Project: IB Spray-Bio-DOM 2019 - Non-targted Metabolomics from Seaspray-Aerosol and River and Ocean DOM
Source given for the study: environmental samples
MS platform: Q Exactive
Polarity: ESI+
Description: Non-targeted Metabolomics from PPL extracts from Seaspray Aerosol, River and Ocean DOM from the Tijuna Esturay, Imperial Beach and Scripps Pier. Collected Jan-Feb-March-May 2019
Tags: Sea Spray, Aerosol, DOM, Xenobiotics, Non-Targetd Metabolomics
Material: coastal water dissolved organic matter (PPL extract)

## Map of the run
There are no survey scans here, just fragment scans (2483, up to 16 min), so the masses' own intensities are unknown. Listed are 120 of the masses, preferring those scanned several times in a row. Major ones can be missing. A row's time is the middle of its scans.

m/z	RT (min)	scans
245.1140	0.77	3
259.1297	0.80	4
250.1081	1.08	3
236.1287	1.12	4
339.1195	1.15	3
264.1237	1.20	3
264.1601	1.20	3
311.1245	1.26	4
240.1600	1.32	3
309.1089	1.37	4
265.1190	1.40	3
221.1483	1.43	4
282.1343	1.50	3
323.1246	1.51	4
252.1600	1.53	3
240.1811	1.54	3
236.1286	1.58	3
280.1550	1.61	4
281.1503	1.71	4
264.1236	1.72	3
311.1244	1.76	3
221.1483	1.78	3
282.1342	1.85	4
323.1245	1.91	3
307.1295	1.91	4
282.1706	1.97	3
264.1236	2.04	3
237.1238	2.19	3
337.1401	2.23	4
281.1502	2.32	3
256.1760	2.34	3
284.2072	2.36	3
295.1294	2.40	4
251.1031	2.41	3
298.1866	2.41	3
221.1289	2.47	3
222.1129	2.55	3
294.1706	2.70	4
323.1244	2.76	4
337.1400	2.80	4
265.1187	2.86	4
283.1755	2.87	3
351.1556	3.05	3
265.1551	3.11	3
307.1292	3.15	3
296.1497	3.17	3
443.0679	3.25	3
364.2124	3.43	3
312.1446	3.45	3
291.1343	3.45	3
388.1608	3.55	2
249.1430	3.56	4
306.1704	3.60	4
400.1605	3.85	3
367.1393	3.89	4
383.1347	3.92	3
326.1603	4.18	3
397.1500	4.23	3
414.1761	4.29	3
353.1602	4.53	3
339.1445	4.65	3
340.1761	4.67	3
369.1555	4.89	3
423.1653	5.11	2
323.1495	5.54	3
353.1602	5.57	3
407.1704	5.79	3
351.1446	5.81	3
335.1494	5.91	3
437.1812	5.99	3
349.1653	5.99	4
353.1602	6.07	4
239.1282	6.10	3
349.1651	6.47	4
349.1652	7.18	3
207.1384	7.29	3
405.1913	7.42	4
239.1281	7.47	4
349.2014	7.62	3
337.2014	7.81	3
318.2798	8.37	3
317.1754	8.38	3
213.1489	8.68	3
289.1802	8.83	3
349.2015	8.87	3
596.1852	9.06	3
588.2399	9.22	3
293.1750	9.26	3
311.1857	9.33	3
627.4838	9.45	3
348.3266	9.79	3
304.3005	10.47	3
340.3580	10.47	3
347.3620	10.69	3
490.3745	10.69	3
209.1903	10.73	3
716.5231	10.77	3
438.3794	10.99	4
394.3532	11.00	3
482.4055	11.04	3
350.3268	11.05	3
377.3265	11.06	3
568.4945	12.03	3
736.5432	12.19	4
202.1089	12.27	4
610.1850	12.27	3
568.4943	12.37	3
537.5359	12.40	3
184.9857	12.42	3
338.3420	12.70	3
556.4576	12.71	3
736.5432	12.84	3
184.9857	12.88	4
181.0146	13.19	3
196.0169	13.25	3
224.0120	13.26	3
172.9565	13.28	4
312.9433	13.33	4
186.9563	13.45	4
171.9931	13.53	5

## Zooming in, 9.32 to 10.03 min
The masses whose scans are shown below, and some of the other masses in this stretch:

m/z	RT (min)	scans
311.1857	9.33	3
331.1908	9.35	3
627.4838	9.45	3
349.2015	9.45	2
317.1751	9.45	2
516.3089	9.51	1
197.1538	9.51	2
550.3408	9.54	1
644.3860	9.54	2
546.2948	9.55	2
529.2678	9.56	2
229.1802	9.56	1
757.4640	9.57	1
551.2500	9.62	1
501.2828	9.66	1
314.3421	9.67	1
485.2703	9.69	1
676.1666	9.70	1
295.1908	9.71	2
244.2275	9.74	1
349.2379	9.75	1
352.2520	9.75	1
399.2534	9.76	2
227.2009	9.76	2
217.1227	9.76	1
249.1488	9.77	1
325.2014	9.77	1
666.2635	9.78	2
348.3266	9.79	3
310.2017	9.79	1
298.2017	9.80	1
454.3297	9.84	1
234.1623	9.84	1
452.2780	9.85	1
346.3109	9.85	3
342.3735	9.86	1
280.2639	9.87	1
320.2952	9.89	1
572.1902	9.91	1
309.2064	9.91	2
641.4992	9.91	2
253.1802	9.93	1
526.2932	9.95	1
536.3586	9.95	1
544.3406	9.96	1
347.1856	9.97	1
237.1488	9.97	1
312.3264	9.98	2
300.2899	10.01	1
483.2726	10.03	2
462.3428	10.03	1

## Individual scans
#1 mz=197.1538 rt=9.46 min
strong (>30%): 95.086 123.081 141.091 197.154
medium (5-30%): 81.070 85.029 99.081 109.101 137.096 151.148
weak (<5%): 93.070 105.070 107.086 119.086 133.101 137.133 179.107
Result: Composition C12H21O2+; not identified further. Estimated probability 1.00.
Fragment ions: 197.154: C12H21O2+ (precursor) | 151.148: C11H19+ loss of CH2O2 | 141.091: C8H13O2+ loss of C4H8 | 137.096: C9H13O+ loss of C3H8O | 123.081: C8H11O+ loss of C4H10O | 109.101: C8H13+ loss of C4H8O2 | 99.081: C6H11O+ loss of C6H10O | 95.086: C7H11+ | 85.029: C4H5O2+ | 81.070: C6H9+

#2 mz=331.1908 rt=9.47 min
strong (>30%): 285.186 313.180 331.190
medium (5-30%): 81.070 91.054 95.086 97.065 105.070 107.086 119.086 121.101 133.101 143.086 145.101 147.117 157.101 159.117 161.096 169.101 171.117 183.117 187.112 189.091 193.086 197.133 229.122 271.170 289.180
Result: Composition C20H27O4+; not identified further. Estimated probability 0.99.
Fragment ions: 331.190: C20H27O4+ (precursor) | 313.180: C20H25O3+ loss of H2O | 289.180: C18H25O3+ loss of C2H2O | 285.186: C19H25O2+ loss of CH2O2 | 271.170: C18H23O2+ loss of C2H4O2 | 229.122: C15H17O2+ | 197.133: C15H17+ | 193.086: C11H13O3+ | 189.091: C12H13O2+ | 187.112: C13H15O+ | 183.117: C14H15+ | 171.117: C13H15+ | 169.101: C13H13+ | 161.096: C11H13O+ | 159.117: C12H15+ | 157.101: C12H13+ | 147.117: C11H15+ | 145.101: C11H13+ | 143.086: C11H11+ | 133.101: C10H13+ | 121.101: C9H13+ | 119.086: C9H11+ | 107.086: C8H11+ | 105.070: C8H9+ | 97.065: C6H9O+ | 95.086: C7H11+ | 91.054: C7H7+ | 81.070: C6H9+

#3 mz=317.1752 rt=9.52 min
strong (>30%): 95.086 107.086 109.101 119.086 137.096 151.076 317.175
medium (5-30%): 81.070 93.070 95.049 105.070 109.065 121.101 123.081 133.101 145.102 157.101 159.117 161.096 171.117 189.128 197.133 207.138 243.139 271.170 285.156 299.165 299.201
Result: Composition C19H25O4+; not identified further. Estimated probability 1.00.
Fragment ions: 317.175: C19H25O4+ (precursor) | 299.165: C19H23O3+ loss of H2O | 271.170: C18H23O2+ loss of CH2O2 | 243.139: C16H19O2+ loss of C3H6O2 | 207.138: C13H19O2+ | 197.133: C15H17+ | 189.128: C13H17O+ | 171.117: C13H15+ | 161.096: C11H13O+ | 159.117: C12H15+ | 157.101: C12H13+ | 151.076: C9H11O2+ | 145.102: C11H13+ | 137.096: C9H13O+ | 133.101: C10H13+ | 123.081: C8H11O+ | 121.101: C9H13+ | 119.086: C9H11+ | 109.101: C8H13+ | 109.065: C7H9O+ | 107.086: C8H11+ | 105.070: C8H9+ | 95.086: C7H11+ | 95.049: C6H7O+ | 93.070: C7H9+ | 81.070: C6H9+

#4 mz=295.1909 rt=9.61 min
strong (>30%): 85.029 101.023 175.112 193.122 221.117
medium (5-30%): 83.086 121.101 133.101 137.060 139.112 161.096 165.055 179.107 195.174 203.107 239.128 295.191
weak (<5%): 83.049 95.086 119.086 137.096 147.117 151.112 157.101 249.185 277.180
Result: C17H27O4+; most likely C17H26O4 as [M+H]+. No structure assigned. Estimated probability 0.87.
Fragment ions: 295.191: C17H27O4+ (precursor) | 249.185: C16H25O2+ loss of CH2O2 | 239.128: C13H19O4+ loss of C4H8 | 221.117: C13H17O3+ loss of C4H10O | 195.174: C13H23O+ | 193.122: C12H17O2+ | 179.107: C11H15O2+ | 175.112: C12H15O+ | 165.055: C9H9O3+ | 161.096: C11H13O+ | 139.112: C9H15O+ | 137.060: C8H9O2+ | 133.101: C10H13+ | 121.101: C9H13+ | 119.086: C9H11+ | 101.023: C4H5O3+ | 85.029: C4H5O2+ | 83.086: C6H11+

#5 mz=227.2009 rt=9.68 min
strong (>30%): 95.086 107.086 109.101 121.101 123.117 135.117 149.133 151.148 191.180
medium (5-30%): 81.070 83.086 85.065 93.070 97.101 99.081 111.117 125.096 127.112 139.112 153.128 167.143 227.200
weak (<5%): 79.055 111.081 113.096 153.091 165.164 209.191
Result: Composition C14H27O2+; not identified further. Estimated probability 1.00.
Fragment ions: 227.200: C14H27O2+ (precursor) | 191.180: C14H23+ loss of 2 H2O | 167.143: C11H19O+ loss of C3H8O | 165.164: C12H21+ loss of C2H6O2 | 153.128: C10H17O+ loss of C4H10O | 151.148: C11H19+ loss of C3H8O2 | 149.133: C11H17+ | 139.112: C9H15O+ loss of C5H12O | 127.112: C8H15O+ | 125.096: C8H13O+ | 123.117: C9H15+ | 121.101: C9H13+ | 113.096: C7H13O+ | 111.117: C8H15+ | 111.081: C7H11O+ | 109.101: C8H13+ | 107.086: C8H11+ | 99.081: C6H11O+ | 97.101: C7H13+ | 95.086: C7H11+ | 93.070: C7H9+ | 85.065: C5H9O+ | 83.086: C6H11+ | 81.070: C6H9+

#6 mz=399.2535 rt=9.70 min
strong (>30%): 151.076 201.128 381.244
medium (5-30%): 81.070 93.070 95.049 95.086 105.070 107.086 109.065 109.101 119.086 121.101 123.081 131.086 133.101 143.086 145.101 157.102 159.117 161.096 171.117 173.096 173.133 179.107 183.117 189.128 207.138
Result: C25H35O4+; most likely C25H34O4 as [M+H]+. No structure assigned. Estimated probability 0.77.
Fragment ions: 381.244: C25H33O3+ loss of H2O | 207.138: C13H19O2+ | 201.128: C14H17O+ | 189.128: C13H17O+ | 183.117: C14H15+ | 179.107: C11H15O2+ | 173.133: C13H17+ | 173.096: C12H13O+ | 171.117: C13H15+ | 161.096: C11H13O+ | 159.117: C12H15+ | 157.102: C12H13+ | 151.076: C9H11O2+ | 145.101: C11H13+ | 143.086: C11H11+ | 133.101: C10H13+ | 131.086: C10H11+ | 123.081: C8H11O+ | 121.101: C9H13+ | 119.086: C9H11+ | 109.101: C8H13+ | 109.065: C7H9O+ | 107.086: C8H11+ | 105.070: C8H9+ | 95.086: C7H11+ | 95.049: C6H7O+ | 93.070: C7H9+ | 81.070: C6H9+

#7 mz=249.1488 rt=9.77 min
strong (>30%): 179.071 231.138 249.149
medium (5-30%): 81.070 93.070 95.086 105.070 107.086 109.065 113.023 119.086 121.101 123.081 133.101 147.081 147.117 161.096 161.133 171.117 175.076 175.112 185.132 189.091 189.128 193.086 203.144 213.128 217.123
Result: C15H21O3+; most likely C15H20O3 as [M+H]+. No structure assigned. Estimated probability 0.75.
Fragment ions: 249.149: C15H21O3+ (precursor) | 231.138: C15H19O2+ loss of H2O | 217.123: C14H17O2+ loss of CH4O | 213.128: C15H17O+ loss of 2 H2O | 203.144: C14H19O+ loss of CH2O2 | 193.086: C11H13O3+ loss of C4H8 | 189.128: C13H17O+ loss of C2H4O2 | 189.091: C12H13O2+ loss of C3H8O | 185.132: C14H17+ loss of CH2O2 + H2O | 179.071: C10H11O3+ loss of C5H10 | 175.112: C12H15O+ loss of C3H6O2 | 175.076: C11H11O2+ loss of C4H10O | 171.117: C13H15+ loss of C2H6O3 | 161.133: C12H17+ loss of C3H4O3 | 161.096: C11H13O+ loss of C4H8O2 | 147.117: C11H15+ | 147.081: C10H11O+ | 133.101: C10H13+ | 123.081: C8H11O+ | 121.101: C9H13+ | 119.086: C9H11+ | 113.023: C5H5O3+ | 109.065: C7H9O+ | 107.086: C8H11+ | 105.070: C8H9+ | 95.086: C7H11+ | 93.070: C7H9+ | 81.070: C6H9+

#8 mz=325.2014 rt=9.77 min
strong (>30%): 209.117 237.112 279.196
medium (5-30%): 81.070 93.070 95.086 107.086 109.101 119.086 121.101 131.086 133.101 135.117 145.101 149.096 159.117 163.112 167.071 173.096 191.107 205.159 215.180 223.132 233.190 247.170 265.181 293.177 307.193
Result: Composition C18H29O5+; not identified further. Estimated probability 0.99.
Fragment ions: 279.196: C17H27O3+ loss of CH2O2 | 265.181: C16H25O3+ loss of C2H4O2 | 247.170: C16H23O2+ loss of C2H6O3 | 237.112: C13H17O4+ loss of C5H12O | 233.190: C16H25O+ loss of C2H4O4 | 215.180: C16H23+ | 209.117: C12H17O3+ | 205.159: C14H21O+ | 191.107: C12H15O2+ | 173.096: C12H13O+ | 167.071: C9H11O3+ | 163.112: C11H15O+ | 159.117: C12H15+ | 149.096: C10H13O+ | 145.101: C11H13+ | 135.117: C10H15+ | 133.101: C10H13+ | 131.086: C10H11+ | 121.101: C9H13+ | 119.086: C9H11+ | 109.101: C8H13+ | 107.086: C8H11+ | 95.086: C7H11+ | 93.070: C7H9+ | 81.070: C6H9+

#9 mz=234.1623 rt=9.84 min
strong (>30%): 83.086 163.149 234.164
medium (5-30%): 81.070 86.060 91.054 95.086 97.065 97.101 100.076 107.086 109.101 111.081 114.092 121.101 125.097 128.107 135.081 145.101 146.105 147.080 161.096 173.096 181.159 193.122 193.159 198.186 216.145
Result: Losses from the precursor: HCl to 198.186. Fragments with one fitting formula: 163.149 C12H19+, 135.081 C9H11O+, 128.107 C7H14NO+, 125.097 C8H13O+, 114.092 C6H12NO+, 109.101 C8H13+, 100.076 C5H10NO+, 97.101 C7H13+, 91.054 C7H7+, 86.060 C4H8NO+, 83.086 C6H11+, 81.070 C6H9+. Possible markers: 91.054 (benzyl or tropylium).

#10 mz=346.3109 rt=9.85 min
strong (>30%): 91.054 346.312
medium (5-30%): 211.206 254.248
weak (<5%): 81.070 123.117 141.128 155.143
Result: C23H40NO+; most likely C23H40NO as [M]+. No structure assigned. Estimated probability 0.89.
Structure candidates for C23H40NO [M]+, most likely first: CC(=O)CCCCCCCCCCCC[N+](C)(C)Cc1ccccc1 (0.06) | CCCCCCCCCCCC(=O)CC[N+](C)(C)Cc1ccccc1 (in silico) (0.04) | CCCCCCCCC(=O)CCCCC[N+](C)(C)Cc1ccccc1 (in silico) (0.03) | other (0.87)
Fragment ions: 346.312: C23H40NO+ (precursor) | 254.248: C16H32NO+ loss of C7H8 | 211.206: C14H27O+ | 141.128: C9H17O+ | 91.054: C7H7+ | 81.070: C6H9+

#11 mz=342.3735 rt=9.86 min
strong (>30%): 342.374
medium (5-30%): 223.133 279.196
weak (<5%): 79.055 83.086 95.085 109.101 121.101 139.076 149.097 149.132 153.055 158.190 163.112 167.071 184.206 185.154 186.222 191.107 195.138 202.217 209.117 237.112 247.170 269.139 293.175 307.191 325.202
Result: Tentative composition C22H48NO+. This spectrum alone may not be enough to confirm it.

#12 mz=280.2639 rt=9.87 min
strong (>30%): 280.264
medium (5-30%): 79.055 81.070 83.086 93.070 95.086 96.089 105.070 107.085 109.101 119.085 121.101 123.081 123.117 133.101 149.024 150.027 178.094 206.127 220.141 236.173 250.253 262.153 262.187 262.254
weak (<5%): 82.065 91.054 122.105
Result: Tentative composition C18H34NO+. May be an in-source fragment. Estimated probability 0.83.
Fragment ions: 280.264: C18H34NO+ (precursor) | 262.254: C18H32N+ loss of H2O | 250.253: C17H32N+ loss of CH2O | 133.101: C10H13+ | 123.117: C9H15+ | 123.081: C8H11O+ | 121.101: C9H13+ | 119.085: C9H11+ | 109.101: C8H13+ | 107.085: C8H11+ | 105.070: C8H9+ | 95.086: C7H11+ | 93.070: C7H9+ | 91.054: C7H7+ | 83.086: C6H11+ | 82.065: C5H8N+ | 81.070: C6H9+ | 79.055: C6H7+

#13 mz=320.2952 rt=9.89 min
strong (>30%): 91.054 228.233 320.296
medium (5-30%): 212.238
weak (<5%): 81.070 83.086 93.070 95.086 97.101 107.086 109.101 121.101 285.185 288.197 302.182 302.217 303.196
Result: C21H38NO+; most likely C21H38NO as [M]+. No structure assigned. Estimated probability 0.86.
Structure candidates for C21H38NO [M]+, most likely first: benzyl-(2-hydroxydodecyl)-dimethylazanium, CCCCCCCCCCC(O)C[N+](C)(C)Cc1ccccc1 (0.41) | other (0.59)
Fragment ions: 320.296: C21H38NO+ (precursor) | 228.233: C14H30NO+ loss of C7H8 | 212.238: C14H30N+ | 95.086: C7H11+ | 91.054: C7H7+

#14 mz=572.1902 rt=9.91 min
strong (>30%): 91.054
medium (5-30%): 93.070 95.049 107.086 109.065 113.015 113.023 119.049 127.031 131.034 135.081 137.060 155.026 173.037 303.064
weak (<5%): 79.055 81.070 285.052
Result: Fragments with one fitting formula: 137.060 C8H9O2+, 135.081 C9H11O+, 131.034 C5H7O4+, 113.023 C5H5O3+, 109.065 C7H9O+, 107.086 C8H11+, 95.049 C6H7O+, 93.070 C7H9+, 91.054 C7H7+. Possible markers: 91.054 (benzyl or tropylium). Formula candidates: C25H35NO12P+ 0.32.

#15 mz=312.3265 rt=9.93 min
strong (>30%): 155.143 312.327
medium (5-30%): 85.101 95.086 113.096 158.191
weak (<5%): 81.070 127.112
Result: Composition C20H42NO+; not identified further. May be an in-source fragment. Estimated probability 1.00.
Fragment ions: 312.327: C20H42NO+ (precursor) | 158.191: C10H24N+ | 155.143: C10H19O+ | 113.096: C7H13O+ | 95.086: C7H11+ | 85.101: C6H13+ | 81.070: C6H9+

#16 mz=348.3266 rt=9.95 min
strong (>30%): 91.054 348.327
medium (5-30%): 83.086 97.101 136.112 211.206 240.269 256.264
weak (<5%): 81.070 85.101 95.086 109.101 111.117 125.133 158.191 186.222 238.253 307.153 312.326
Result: Composition C23H42NO+; not identified further. Estimated probability 1.00.
Fragment ions: 348.327: C23H42NO+ (precursor) | 256.264: C16H34NO+ loss of C7H8 | 240.269: C16H34N+ | 211.206: C14H27O+ | 136.112: C9H14N+ | 111.117: C8H15+ | 97.101: C7H13+ | 95.086: C7H11+ | 91.054: C7H7+ | 83.086: C6H11+ | 81.070: C6H9+

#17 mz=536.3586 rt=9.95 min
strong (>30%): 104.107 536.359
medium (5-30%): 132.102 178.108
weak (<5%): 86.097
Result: [M+H]+ of C30H49NO7; probably LDGCC 20:5, CCC=CCC=CCC=CCC=CCC=CCCCC(=O)OCC(O)COC(OCC[N+](C)(C)C)C(=O)[O-] or a near isomer. A better scan would help confirm this. Estimated probability 0.72.
Structure candidates for C30H49NO7 [M+H]+, most likely first: LDGCC 20:5, CCC=CCC=CCC=CCC=CCC=CCCCC(=O)OCC(O)COC(OCC[N+](C)(C)C)C(=O)[O-] (0.22) | other (0.78)
Fragment ions: 536.359: C30H50NO7+ (precursor) | 178.108: C7H16NO4+ | 132.102: C6H14NO2+ | 104.107: C5H14NO+ | 86.097: C5H12N+

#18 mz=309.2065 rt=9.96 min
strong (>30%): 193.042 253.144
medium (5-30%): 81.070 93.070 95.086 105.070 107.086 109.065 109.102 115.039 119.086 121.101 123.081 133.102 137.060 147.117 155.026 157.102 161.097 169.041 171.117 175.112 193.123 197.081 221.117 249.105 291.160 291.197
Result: Composition C18H29O4+; not identified further. Estimated probability 0.97.
Fragment ions: 291.197: C18H27O3+ loss of H2O | 253.144: C14H21O4+ loss of C4H8 | 221.117: C13H17O3+ loss of C5H12O | 197.081: C10H13O4+ | 193.123: C12H17O2+ | 175.112: C12H15O+ | 161.097: C11H13O+ | 157.102: C12H13+ | 147.117: C11H15+ | 137.060: C8H9O2+ | 133.102: C10H13+ | 123.081: C8H11O+ | 121.101: C9H13+ | 119.086: C9H11+ | 115.039: C5H7O3+ | 109.102: C8H13+ | 109.065: C7H9O+ | 107.086: C8H11+ | 105.070: C8H9+ | 95.086: C7H11+ | 93.070: C7H9+ | 81.070: C6H9+

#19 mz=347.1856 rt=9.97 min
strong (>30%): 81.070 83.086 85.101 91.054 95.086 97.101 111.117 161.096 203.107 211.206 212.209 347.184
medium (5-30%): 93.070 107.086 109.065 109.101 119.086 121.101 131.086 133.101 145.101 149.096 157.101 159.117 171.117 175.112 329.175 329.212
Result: Composition C20H27O5+; not identified further. A better scan would help confirm this. Estimated probability 0.96.
Fragment ions: 347.184: C20H27O5+ (precursor) | 329.175: C20H25O4+ loss of H2O | 203.107: C13H15O2+ | 175.112: C12H15O+ | 171.117: C13H15+ | 161.096: C11H13O+ | 159.117: C12H15+ | 157.101: C12H13+ | 149.096: C10H13O+ | 145.101: C11H13+ | 133.101: C10H13+ | 131.086: C10H11+ | 121.101: C9H13+ | 119.086: C9H11+ | 111.117: C8H15+ | 109.101: C8H13+ | 109.065: C7H9O+ | 107.086: C8H11+ | 97.101: C7H13+ | 95.086: C7H11+ | 93.070: C7H9+ | 91.054: C7H7+ | 85.101: C6H13+ | 83.086: C6H11+ | 81.070: C6H9+

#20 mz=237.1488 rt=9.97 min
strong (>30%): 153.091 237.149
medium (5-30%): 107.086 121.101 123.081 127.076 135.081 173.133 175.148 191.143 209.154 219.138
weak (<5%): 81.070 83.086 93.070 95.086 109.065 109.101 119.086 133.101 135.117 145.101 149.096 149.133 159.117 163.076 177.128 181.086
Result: C14H21O3+; most likely C14H20O3 as [M+H]+. No structure assigned. Estimated probability 0.71.
Fragment ions: 237.149: C14H21O3+ (precursor) | 219.138: C14H19O2+ loss of H2O | 209.154: C13H21O2+ loss of CO | 191.143: C13H19O+ loss of CH2O2 | 181.086: C10H13O3+ loss of C4H8 | 177.128: C12H17O+ loss of C2H4O2 | 175.148: C13H19+ loss of CH2O3 | 173.133: C13H17+ loss of CH2O2 + H2O | 163.076: C10H11O2+ loss of C4H10O | 159.117: C12H15+ loss of C2H6O3 | 153.091: C9H13O2+ loss of C5H8O | 149.133: C11H17+ loss of C3H4O3 | 149.096: C10H13O+ loss of C4H8O2 | 145.101: C11H13+ loss of C3H8O3 | 135.117: C10H15+ | 135.081: C9H11O+ | 133.101: C10H13+ | 127.076: C7H11O2+ | 123.081: C8H11O+ | 121.101: C9H13+ | 119.086: C9H11+ | 109.101: C8H13+ | 109.065: C7H9O+ | 107.086: C8H11+ | 95.086: C7H11+ | 93.070: C7H9+ | 83.086: C6H11+ | 81.070: C6H9+

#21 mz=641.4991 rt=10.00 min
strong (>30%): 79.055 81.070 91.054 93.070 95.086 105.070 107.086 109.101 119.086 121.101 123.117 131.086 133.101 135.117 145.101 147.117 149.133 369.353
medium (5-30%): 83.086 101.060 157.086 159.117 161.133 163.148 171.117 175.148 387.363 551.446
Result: C37H69O8+; most likely C37H68O8 as [M+H]+. No structure assigned. Estimated probability 0.89.
Fragment ions: 551.446: C37H59O3+ | 387.363: C27H47O+ | 175.148: C13H19+ | 171.117: C13H15+ | 163.148: C12H19+ | 161.133: C12H17+ | 159.117: C12H15+ | 157.086: C8H13O3+ | 149.133: C11H17+ | 147.117: C11H15+ | 145.101: C11H13+ | 135.117: C10H15+ | 133.101: C10H13+ | 131.086: C10H11+ | 123.117: C9H15+ | 121.101: C9H13+ | 119.086: C9H11+ | 109.101: C8H13+ | 107.086: C8H11+ | 105.070: C8H9+ | 101.060: C5H9O2+ | 95.086: C7H11+ | 93.070: C7H9+ | 91.054: C7H7+ | 83.086: C6H11+ | 81.070: C6H9+ | 79.055: C6H7+

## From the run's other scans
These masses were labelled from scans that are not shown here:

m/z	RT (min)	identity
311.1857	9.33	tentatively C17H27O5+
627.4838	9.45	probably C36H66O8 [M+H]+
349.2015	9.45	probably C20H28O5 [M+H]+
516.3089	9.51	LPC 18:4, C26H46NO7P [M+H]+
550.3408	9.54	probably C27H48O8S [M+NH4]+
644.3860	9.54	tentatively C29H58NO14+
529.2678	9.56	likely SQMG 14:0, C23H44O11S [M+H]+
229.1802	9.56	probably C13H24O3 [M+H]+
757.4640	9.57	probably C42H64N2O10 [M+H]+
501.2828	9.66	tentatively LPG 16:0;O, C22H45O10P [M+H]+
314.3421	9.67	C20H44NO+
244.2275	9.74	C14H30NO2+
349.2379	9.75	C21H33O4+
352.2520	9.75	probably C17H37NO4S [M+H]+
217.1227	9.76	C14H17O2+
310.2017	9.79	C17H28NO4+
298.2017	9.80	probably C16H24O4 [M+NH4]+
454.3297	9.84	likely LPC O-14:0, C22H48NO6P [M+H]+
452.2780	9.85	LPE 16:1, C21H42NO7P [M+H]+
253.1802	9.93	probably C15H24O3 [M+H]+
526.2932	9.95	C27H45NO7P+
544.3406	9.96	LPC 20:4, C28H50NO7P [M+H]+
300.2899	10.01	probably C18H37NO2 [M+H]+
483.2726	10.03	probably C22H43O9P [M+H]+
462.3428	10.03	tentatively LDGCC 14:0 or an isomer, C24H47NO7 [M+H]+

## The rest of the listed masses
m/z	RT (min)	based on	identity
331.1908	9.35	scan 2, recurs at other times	C20H27O4+ (perhaps background, or a peak's tail)
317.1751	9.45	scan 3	C19H25O4+
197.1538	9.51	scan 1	C12H21O2+
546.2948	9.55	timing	probably [M+NH4]+ of the molecule that gives 529.2678 (likely SQMG 14:0)
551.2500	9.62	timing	probably [M+Na]+ of the molecule that gives 529.2678 (likely SQMG 14:0)
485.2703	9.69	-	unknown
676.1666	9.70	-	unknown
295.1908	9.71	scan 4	probably C17H26O4 [M+H]+
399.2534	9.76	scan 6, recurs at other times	probably C25H34O4 [M+H]+ (perhaps background, or a peak's tail)
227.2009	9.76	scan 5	C14H27O2+
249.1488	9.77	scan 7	probably C15H20O3 [M+H]+
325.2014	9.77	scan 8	C18H29O5+
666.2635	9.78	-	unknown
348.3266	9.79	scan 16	C23H42NO+
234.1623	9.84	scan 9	unknown
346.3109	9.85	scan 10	probably C23H40NO [M]+
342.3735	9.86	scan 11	tentatively C22H48NO+
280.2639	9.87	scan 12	tentatively C18H34NO+
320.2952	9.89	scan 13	probably C21H38NO [M]+
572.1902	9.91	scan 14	unknown
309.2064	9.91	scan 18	C18H29O4+
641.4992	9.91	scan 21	probably C37H68O8 [M+H]+
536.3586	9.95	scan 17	likely LDGCC 20:5 or an isomer, C30H49NO7 [M+H]+
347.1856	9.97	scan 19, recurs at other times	probably C20H27O5+ (perhaps background, or a peak's tail)
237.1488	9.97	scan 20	probably C14H20O3 [M+H]+
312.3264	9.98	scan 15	C20H42NO+

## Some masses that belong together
- At 9.56 min, 3 masses probably come from one molecule, likely SQMG 14:0 (C23H44O11S): 529.2678 [M+H]+, 551.2500 [M+Na]+ and 546.2948 [M+NH4]+.